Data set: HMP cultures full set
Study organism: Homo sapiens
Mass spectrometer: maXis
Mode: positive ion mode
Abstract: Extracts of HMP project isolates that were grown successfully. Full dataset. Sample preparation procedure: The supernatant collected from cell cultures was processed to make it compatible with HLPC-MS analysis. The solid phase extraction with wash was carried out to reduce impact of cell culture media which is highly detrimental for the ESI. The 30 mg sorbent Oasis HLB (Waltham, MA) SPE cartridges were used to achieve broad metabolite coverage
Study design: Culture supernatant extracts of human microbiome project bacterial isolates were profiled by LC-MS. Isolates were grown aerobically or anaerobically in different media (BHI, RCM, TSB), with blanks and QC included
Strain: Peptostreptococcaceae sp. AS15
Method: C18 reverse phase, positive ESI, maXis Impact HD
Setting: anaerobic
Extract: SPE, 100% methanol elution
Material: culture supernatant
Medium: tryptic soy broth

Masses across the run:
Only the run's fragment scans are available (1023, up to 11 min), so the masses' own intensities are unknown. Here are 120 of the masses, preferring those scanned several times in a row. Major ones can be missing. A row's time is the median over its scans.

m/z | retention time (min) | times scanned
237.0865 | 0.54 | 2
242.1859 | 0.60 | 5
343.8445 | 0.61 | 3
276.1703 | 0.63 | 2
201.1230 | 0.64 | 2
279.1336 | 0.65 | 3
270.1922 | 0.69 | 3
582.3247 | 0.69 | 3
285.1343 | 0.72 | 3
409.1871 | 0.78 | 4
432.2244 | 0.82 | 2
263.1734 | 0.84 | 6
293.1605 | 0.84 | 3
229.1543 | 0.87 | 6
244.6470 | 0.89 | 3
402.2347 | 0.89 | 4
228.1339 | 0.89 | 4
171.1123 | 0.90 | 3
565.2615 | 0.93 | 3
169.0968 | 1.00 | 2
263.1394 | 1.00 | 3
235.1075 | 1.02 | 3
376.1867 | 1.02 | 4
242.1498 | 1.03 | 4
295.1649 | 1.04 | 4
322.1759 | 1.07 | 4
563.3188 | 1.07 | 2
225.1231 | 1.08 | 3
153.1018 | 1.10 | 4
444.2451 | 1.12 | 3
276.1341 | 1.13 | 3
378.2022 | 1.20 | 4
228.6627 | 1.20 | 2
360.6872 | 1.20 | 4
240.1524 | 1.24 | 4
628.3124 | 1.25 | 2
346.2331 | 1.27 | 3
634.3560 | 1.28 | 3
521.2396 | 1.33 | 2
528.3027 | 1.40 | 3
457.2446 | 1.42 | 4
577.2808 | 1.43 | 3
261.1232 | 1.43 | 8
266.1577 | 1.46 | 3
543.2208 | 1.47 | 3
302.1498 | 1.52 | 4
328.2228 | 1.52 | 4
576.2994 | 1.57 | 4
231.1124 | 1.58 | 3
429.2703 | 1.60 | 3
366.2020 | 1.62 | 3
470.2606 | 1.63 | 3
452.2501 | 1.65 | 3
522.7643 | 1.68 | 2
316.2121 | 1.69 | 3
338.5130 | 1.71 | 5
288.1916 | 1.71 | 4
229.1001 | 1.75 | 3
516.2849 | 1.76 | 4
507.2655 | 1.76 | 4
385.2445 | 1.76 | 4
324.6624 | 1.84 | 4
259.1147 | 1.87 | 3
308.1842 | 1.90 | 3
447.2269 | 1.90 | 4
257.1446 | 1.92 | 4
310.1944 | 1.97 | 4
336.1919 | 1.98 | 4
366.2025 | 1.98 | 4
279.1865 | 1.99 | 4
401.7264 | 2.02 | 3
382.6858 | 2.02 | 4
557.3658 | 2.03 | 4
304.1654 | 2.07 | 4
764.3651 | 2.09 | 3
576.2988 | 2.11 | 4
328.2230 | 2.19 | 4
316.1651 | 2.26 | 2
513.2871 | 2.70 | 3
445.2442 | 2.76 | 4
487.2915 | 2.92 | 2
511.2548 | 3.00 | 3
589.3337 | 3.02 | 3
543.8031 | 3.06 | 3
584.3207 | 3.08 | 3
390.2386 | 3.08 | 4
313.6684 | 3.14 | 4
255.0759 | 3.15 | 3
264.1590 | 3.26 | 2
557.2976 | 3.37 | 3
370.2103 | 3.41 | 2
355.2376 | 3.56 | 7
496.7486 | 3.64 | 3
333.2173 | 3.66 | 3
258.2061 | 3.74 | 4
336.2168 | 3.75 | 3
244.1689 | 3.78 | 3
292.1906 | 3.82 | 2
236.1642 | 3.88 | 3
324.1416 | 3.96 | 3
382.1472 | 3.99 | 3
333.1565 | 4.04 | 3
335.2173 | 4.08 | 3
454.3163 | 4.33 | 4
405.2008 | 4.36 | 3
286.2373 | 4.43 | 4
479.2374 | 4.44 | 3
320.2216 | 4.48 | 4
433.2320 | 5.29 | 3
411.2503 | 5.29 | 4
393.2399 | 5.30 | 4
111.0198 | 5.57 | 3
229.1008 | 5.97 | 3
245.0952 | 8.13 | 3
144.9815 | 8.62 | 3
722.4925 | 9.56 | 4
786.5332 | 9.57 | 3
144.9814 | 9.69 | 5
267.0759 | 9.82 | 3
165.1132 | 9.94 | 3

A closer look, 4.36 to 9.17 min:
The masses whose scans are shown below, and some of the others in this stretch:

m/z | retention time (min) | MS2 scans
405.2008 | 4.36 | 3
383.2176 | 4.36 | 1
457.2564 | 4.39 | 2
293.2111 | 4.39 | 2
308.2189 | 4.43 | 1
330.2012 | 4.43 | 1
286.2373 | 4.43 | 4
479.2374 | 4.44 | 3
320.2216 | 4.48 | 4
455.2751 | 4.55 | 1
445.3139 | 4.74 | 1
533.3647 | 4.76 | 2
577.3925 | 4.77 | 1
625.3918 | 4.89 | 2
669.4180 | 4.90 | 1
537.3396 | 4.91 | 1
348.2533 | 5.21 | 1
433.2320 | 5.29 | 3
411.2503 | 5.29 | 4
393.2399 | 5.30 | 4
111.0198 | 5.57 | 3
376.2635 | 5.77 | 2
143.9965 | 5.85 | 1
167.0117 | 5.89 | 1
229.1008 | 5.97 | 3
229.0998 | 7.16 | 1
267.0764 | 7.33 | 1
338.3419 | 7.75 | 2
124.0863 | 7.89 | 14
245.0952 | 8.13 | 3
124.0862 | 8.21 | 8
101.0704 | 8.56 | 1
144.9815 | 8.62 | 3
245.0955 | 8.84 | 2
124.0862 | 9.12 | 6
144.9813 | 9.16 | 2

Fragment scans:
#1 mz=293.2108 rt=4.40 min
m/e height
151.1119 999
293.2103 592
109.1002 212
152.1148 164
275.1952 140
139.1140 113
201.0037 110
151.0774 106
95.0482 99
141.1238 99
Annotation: Ion formula C18H29O3+; adduct and structure open. Estimated probability 0.96.
Annotated peaks:
95.0482 C6H7O+ (C12H22O2 lost)
109.1002 C8H13+ (C10H16O3 lost)
151.1119 C10H15O+ (C8H14O2 lost)
293.2103 precursor

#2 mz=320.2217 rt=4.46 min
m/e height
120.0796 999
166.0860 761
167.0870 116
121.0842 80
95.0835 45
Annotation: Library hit: Phe-C10:0; C19H29NO3; [M+H]+; C(CCCC)CCCCC(=O)NC(Cc1ccccc1)C(=O)O.
Annotated peaks:
166.0860 C9H12NO2+ from *NC(Cc1ccccc1)C(=O)O

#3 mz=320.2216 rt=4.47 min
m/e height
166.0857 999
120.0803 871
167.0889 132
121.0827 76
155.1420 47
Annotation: [M+H]+ of Phe-C10:0 (C19H29NO3); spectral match. CCCCCCCCCC(=O)NC(Cc1ccccc1)C(=O)O.
Annotated peaks:
155.1420 C10H19O+ from *C(=O)CCCCCCCCC
166.0857 C9H12NO2+ from *NC(Cc1ccccc1)C(=O)O

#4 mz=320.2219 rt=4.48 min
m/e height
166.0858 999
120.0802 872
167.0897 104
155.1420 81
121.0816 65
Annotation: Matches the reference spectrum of Phe-C10:0. Formula C19H29NO3, ion [M+H]+, structure CCCCCCCCCC(=O)NC(Cc1ccccc1)C(=O)O.
Annotated peaks:
155.1420 C10H19O+ from *C(=O)CCCCCCCCC
166.0858 C9H12NO2+ from *NC(Cc1ccccc1)C(=O)O

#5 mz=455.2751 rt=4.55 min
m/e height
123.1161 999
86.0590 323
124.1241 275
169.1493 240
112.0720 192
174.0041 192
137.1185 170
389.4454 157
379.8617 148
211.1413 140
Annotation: By mass alone: 123.1161 C9H15+.

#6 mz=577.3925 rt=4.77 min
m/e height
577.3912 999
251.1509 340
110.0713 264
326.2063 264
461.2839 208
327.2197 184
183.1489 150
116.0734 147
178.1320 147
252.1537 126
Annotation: By mass alone: 110.0713 C5H8N3+.

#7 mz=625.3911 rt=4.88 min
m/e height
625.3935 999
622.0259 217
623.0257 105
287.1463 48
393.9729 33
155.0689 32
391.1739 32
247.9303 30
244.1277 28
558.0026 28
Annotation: Ion formula probably C34H57O10+. This spectrum alone may not be enough to confirm it.

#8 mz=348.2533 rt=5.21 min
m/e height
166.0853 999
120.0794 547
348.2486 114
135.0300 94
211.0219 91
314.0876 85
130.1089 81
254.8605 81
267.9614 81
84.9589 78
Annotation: Ion formula C21H34NO3+; adduct and structure open. Estimated probability 0.99. Class: Carboxylic acids and derivatives.
Annotated peaks:
166.0853 C9H12NO2+ (C12H22O lost)
348.2486 precursor

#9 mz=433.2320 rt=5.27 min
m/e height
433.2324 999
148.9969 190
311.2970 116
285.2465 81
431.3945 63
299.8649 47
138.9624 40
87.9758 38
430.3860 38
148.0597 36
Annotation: Ion formula C19H39NaO7P+; adduct and structure open. This ion alone may not settle the call.

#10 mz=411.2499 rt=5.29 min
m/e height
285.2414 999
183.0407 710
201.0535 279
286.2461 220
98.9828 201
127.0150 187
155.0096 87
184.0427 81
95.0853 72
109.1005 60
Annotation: C19H40O7P+; most likely C19H39O7P as [M+H]+. No structure assigned. Estimated probability 0.94. Class: Glycerophospholipids.
Ranked candidates for C19H39O7P [M+H]+:
CCCCCCCCCCCCCC(=O)OCC(O)COP(=O)(O)OCC (in silico) (0.16)
none of these (0.84)
Annotated peaks:
95.0853 C7H11+
98.9828 H4O4P+
109.1005 C8H13+
127.0150 C2H8O4P+
155.0096 C3H8O5P+
183.0407 C5H12O5P+
285.2414 C17H33O3+ (C2H7O4P lost)

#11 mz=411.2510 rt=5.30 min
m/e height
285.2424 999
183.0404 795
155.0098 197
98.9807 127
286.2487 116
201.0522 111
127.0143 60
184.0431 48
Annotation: C19H40O7P+; most likely C19H39O7P as [M+H]+. No structure assigned. Estimated probability 0.94.
Ranked candidates for C19H39O7P [M+H]+:
CCCCCCCCCCCCCC(=O)OCC(O)COP(=O)(O)OCC (in silico) (0.16)
none of these (0.84)
Annotated peaks:
127.0143 C2H8O4P+
155.0098 C3H8O5P+
183.0404 C5H12O5P+
201.0522 C5H14O6P+
285.2424 C17H33O3+ (C2H7O4P lost)

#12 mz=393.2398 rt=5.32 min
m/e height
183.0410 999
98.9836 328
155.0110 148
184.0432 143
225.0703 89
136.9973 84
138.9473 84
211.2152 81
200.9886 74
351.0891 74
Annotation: Comes out with scan 10, and together they fit one molecule, C19H39O7P, as [M+H]+ there and [M+H-H2O]+ here. So this ion is probably C19H38O6P+.
Annotated peaks:
98.9836 H4O4P+
183.0410 C5H12O5P+

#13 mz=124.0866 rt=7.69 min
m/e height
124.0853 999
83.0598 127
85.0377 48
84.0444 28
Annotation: Ion formula C6H10N3+; adduct and structure open. Estimated probability 0.99.
Annotated peaks:
83.0598 C4H7N2+ (C2H3N lost)
124.0853 precursor

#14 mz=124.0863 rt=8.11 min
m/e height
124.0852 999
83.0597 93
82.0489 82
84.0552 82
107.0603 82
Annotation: Ion formula C6H10N3+; adduct and structure open. Estimated probability 0.92.
Annotated peaks:
83.0597 C4H7N2+ (C2H3N lost)
84.0552 C3H6N3+ (C3H4 lost)
107.0603 C6H7N2+ (NH3 lost)
124.0852 precursor

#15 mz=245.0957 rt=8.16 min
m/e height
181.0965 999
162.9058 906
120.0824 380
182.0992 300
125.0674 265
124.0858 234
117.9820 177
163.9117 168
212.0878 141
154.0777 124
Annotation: Not annotated.

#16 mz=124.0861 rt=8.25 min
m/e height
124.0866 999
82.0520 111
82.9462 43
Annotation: Ion formula C6H10N3+; adduct and structure open. Estimated probability 0.91.

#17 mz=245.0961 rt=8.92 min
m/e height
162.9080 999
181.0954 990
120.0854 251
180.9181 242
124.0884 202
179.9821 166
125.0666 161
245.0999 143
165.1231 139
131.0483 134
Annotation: No confident match or formula.

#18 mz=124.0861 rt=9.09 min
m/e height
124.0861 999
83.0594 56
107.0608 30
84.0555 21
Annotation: Ion formula C6H10N3+; adduct and structure open. Estimated probability 1.00.
Annotated peaks:
83.0594 C4H7N2+ (C2H3N lost)
84.0555 C3H6N3+ (C3H4 lost)
107.0608 C6H7N2+ (NH3 lost)
124.0861 precursor

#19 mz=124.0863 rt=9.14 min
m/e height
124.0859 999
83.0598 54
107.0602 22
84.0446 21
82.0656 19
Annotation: Ion formula C6H10N3+; adduct and structure open. Estimated probability 1.00.
Annotated peaks:
82.0656 C5H8N+ (CH2N2 lost)
83.0598 C4H7N2+ (C2H3N lost)
107.0602 C6H7N2+ (NH3 lost)
124.0859 precursor

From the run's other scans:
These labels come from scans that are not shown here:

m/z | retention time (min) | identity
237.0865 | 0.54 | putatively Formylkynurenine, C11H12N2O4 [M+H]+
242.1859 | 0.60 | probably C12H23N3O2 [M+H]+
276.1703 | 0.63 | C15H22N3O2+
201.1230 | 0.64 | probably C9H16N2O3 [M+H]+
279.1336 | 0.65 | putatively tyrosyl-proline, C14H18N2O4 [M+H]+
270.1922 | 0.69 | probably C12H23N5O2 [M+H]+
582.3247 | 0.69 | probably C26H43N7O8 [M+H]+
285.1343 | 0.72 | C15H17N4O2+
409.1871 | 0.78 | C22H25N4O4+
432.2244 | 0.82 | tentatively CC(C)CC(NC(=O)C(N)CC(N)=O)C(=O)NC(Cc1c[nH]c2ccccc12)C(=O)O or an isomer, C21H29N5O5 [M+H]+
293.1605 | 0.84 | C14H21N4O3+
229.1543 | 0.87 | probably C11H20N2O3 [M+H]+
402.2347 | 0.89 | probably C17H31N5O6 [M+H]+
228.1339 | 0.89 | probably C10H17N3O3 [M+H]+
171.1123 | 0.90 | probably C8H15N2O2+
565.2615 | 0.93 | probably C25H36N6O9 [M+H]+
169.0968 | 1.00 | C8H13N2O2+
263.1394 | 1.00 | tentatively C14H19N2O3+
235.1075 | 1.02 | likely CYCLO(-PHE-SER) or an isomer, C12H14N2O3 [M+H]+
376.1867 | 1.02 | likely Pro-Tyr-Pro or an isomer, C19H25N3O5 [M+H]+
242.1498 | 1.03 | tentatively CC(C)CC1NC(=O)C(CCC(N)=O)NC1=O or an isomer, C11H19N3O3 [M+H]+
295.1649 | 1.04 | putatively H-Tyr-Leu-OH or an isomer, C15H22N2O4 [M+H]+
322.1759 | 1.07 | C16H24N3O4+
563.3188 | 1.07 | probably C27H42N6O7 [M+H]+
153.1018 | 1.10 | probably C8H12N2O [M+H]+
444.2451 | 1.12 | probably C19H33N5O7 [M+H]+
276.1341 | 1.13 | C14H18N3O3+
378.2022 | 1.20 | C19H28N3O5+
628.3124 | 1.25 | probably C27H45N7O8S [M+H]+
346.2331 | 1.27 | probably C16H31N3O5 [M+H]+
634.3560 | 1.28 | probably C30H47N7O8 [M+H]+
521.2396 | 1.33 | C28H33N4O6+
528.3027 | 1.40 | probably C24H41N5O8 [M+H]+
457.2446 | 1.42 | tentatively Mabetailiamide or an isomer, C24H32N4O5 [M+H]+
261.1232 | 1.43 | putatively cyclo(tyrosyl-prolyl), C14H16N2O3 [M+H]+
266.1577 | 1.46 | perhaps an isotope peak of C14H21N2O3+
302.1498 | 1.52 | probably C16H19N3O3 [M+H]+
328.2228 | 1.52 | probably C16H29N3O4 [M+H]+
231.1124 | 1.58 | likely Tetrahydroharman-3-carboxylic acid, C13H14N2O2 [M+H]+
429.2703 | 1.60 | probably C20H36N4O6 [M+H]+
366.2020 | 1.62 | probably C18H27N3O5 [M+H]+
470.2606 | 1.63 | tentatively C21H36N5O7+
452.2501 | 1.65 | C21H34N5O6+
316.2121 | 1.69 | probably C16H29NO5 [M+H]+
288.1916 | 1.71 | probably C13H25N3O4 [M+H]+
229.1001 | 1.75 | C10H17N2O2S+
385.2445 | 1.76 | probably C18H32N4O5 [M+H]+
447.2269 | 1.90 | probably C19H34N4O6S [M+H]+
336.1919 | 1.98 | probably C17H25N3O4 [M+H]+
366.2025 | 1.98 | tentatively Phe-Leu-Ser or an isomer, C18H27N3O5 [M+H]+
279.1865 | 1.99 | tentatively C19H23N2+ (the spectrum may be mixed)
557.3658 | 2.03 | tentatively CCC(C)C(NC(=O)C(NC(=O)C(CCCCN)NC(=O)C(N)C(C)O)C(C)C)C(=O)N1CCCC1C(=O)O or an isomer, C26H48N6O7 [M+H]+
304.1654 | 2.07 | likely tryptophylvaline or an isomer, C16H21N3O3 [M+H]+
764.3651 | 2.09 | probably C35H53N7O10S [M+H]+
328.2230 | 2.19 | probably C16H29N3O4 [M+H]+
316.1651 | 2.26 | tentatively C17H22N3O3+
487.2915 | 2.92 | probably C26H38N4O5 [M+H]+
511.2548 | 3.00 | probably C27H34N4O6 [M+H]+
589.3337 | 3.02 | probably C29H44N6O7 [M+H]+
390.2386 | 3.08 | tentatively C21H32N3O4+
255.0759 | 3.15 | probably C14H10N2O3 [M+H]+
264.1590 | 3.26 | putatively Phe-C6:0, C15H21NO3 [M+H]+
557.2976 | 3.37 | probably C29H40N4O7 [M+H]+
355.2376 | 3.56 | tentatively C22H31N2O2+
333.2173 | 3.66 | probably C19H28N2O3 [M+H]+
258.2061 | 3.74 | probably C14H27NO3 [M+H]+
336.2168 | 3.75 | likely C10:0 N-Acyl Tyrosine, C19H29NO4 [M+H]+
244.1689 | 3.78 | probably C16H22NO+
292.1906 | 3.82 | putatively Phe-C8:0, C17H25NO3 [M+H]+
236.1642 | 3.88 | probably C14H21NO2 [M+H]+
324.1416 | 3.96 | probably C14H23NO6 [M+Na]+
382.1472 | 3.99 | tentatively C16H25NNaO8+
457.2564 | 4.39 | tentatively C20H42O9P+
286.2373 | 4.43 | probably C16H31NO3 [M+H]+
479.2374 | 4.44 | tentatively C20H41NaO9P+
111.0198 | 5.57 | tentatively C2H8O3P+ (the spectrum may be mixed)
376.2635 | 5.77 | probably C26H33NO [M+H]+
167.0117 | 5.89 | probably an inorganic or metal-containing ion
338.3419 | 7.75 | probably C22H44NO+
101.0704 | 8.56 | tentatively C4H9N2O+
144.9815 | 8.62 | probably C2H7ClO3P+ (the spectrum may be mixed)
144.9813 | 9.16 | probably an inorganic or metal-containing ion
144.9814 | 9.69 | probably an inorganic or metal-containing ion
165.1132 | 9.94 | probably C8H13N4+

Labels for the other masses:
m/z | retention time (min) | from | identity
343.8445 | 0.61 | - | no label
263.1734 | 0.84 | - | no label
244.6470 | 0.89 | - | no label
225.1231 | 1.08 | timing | probably [M+H-NH3]+ of the molecule that gives 242.1498 (tentatively CC(C)CC1NC(=O)C(CCC(N)=O)NC1=O or an isomer)
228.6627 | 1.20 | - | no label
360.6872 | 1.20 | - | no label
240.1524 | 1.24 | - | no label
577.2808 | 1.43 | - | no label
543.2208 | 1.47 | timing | probably [2M+Na]+ of the molecule that gives 261.1232 (putatively cyclo(tyrosyl-prolyl))
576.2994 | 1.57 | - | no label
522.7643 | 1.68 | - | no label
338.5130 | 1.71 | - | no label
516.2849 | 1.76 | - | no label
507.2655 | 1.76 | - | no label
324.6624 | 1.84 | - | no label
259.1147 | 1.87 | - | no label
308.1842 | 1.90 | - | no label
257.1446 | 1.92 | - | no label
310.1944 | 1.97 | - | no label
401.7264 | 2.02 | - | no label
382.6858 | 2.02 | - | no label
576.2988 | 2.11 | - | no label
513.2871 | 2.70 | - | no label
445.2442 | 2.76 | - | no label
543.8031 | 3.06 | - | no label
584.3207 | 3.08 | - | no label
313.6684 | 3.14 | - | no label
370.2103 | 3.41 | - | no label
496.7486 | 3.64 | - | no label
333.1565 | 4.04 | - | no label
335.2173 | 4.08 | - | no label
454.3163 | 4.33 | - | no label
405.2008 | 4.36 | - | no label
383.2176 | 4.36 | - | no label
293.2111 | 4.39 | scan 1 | C18H29O3+
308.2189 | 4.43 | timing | probably [M+Na]+ of the molecule that gives 286.2373 (C16H31NO3)
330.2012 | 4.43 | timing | probably [M+2Na-H]+ of the molecule that gives 286.2373 (C16H31NO3)
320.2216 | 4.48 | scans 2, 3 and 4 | putatively Phe-C10:0, C19H29NO3 [M+H]+
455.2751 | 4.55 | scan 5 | no label
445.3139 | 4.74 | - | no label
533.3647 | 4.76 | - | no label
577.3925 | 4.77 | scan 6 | no label
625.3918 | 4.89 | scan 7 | tentatively C34H57O10+
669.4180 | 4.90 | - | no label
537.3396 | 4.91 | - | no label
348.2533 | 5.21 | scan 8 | C21H34NO3+
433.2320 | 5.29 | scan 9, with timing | probably [M+Na]+ of the molecule that gives 411.2503 (C19H39O7P)
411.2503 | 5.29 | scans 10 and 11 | probably C19H39O7P [M+H]+
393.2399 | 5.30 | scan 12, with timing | probably [M+H-H2O]+ of the molecule that gives 411.2503 (C19H39O7P)
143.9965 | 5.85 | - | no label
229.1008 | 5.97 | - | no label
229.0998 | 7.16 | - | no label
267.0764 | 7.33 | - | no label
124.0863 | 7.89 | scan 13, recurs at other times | C6H10N3+ (perhaps background, or a peak's tail)
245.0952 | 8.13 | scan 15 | no label
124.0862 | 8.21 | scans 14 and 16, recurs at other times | C6H10N3+ (perhaps background, or a peak's tail)
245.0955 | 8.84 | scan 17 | no label
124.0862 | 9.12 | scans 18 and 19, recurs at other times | C6H10N3+ (perhaps background, or a peak's tail)
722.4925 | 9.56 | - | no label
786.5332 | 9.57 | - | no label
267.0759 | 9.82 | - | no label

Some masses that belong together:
- At 1.03 min, 2 masses probably come from one molecule, tentatively CC(C)CC1NC(=O)C(CCC(N)=O)NC1=O or an isomer (C11H19N3O3): 242.1498 [M+H]+ and 225.1231 [M+H-NH3]+.
- At 1.43 min, 2 masses probably come from one molecule, putatively cyclo(tyrosyl-prolyl) (C14H16N2O3): 261.1232 [M+H]+ and 543.2208 [2M+Na]+.
- At 4.43 min, 3 masses probably come from one molecule, C16H31NO3: 286.2373 [M+H]+, 308.2189 [M+Na]+ and 330.2012 [M+2Na-H]+.
- At 5.29 min, 3 masses probably come from one molecule, C19H39O7P: 411.2503 [M+H]+, 433.2320 [M+Na]+ and 393.2399 [M+H-H2O]+.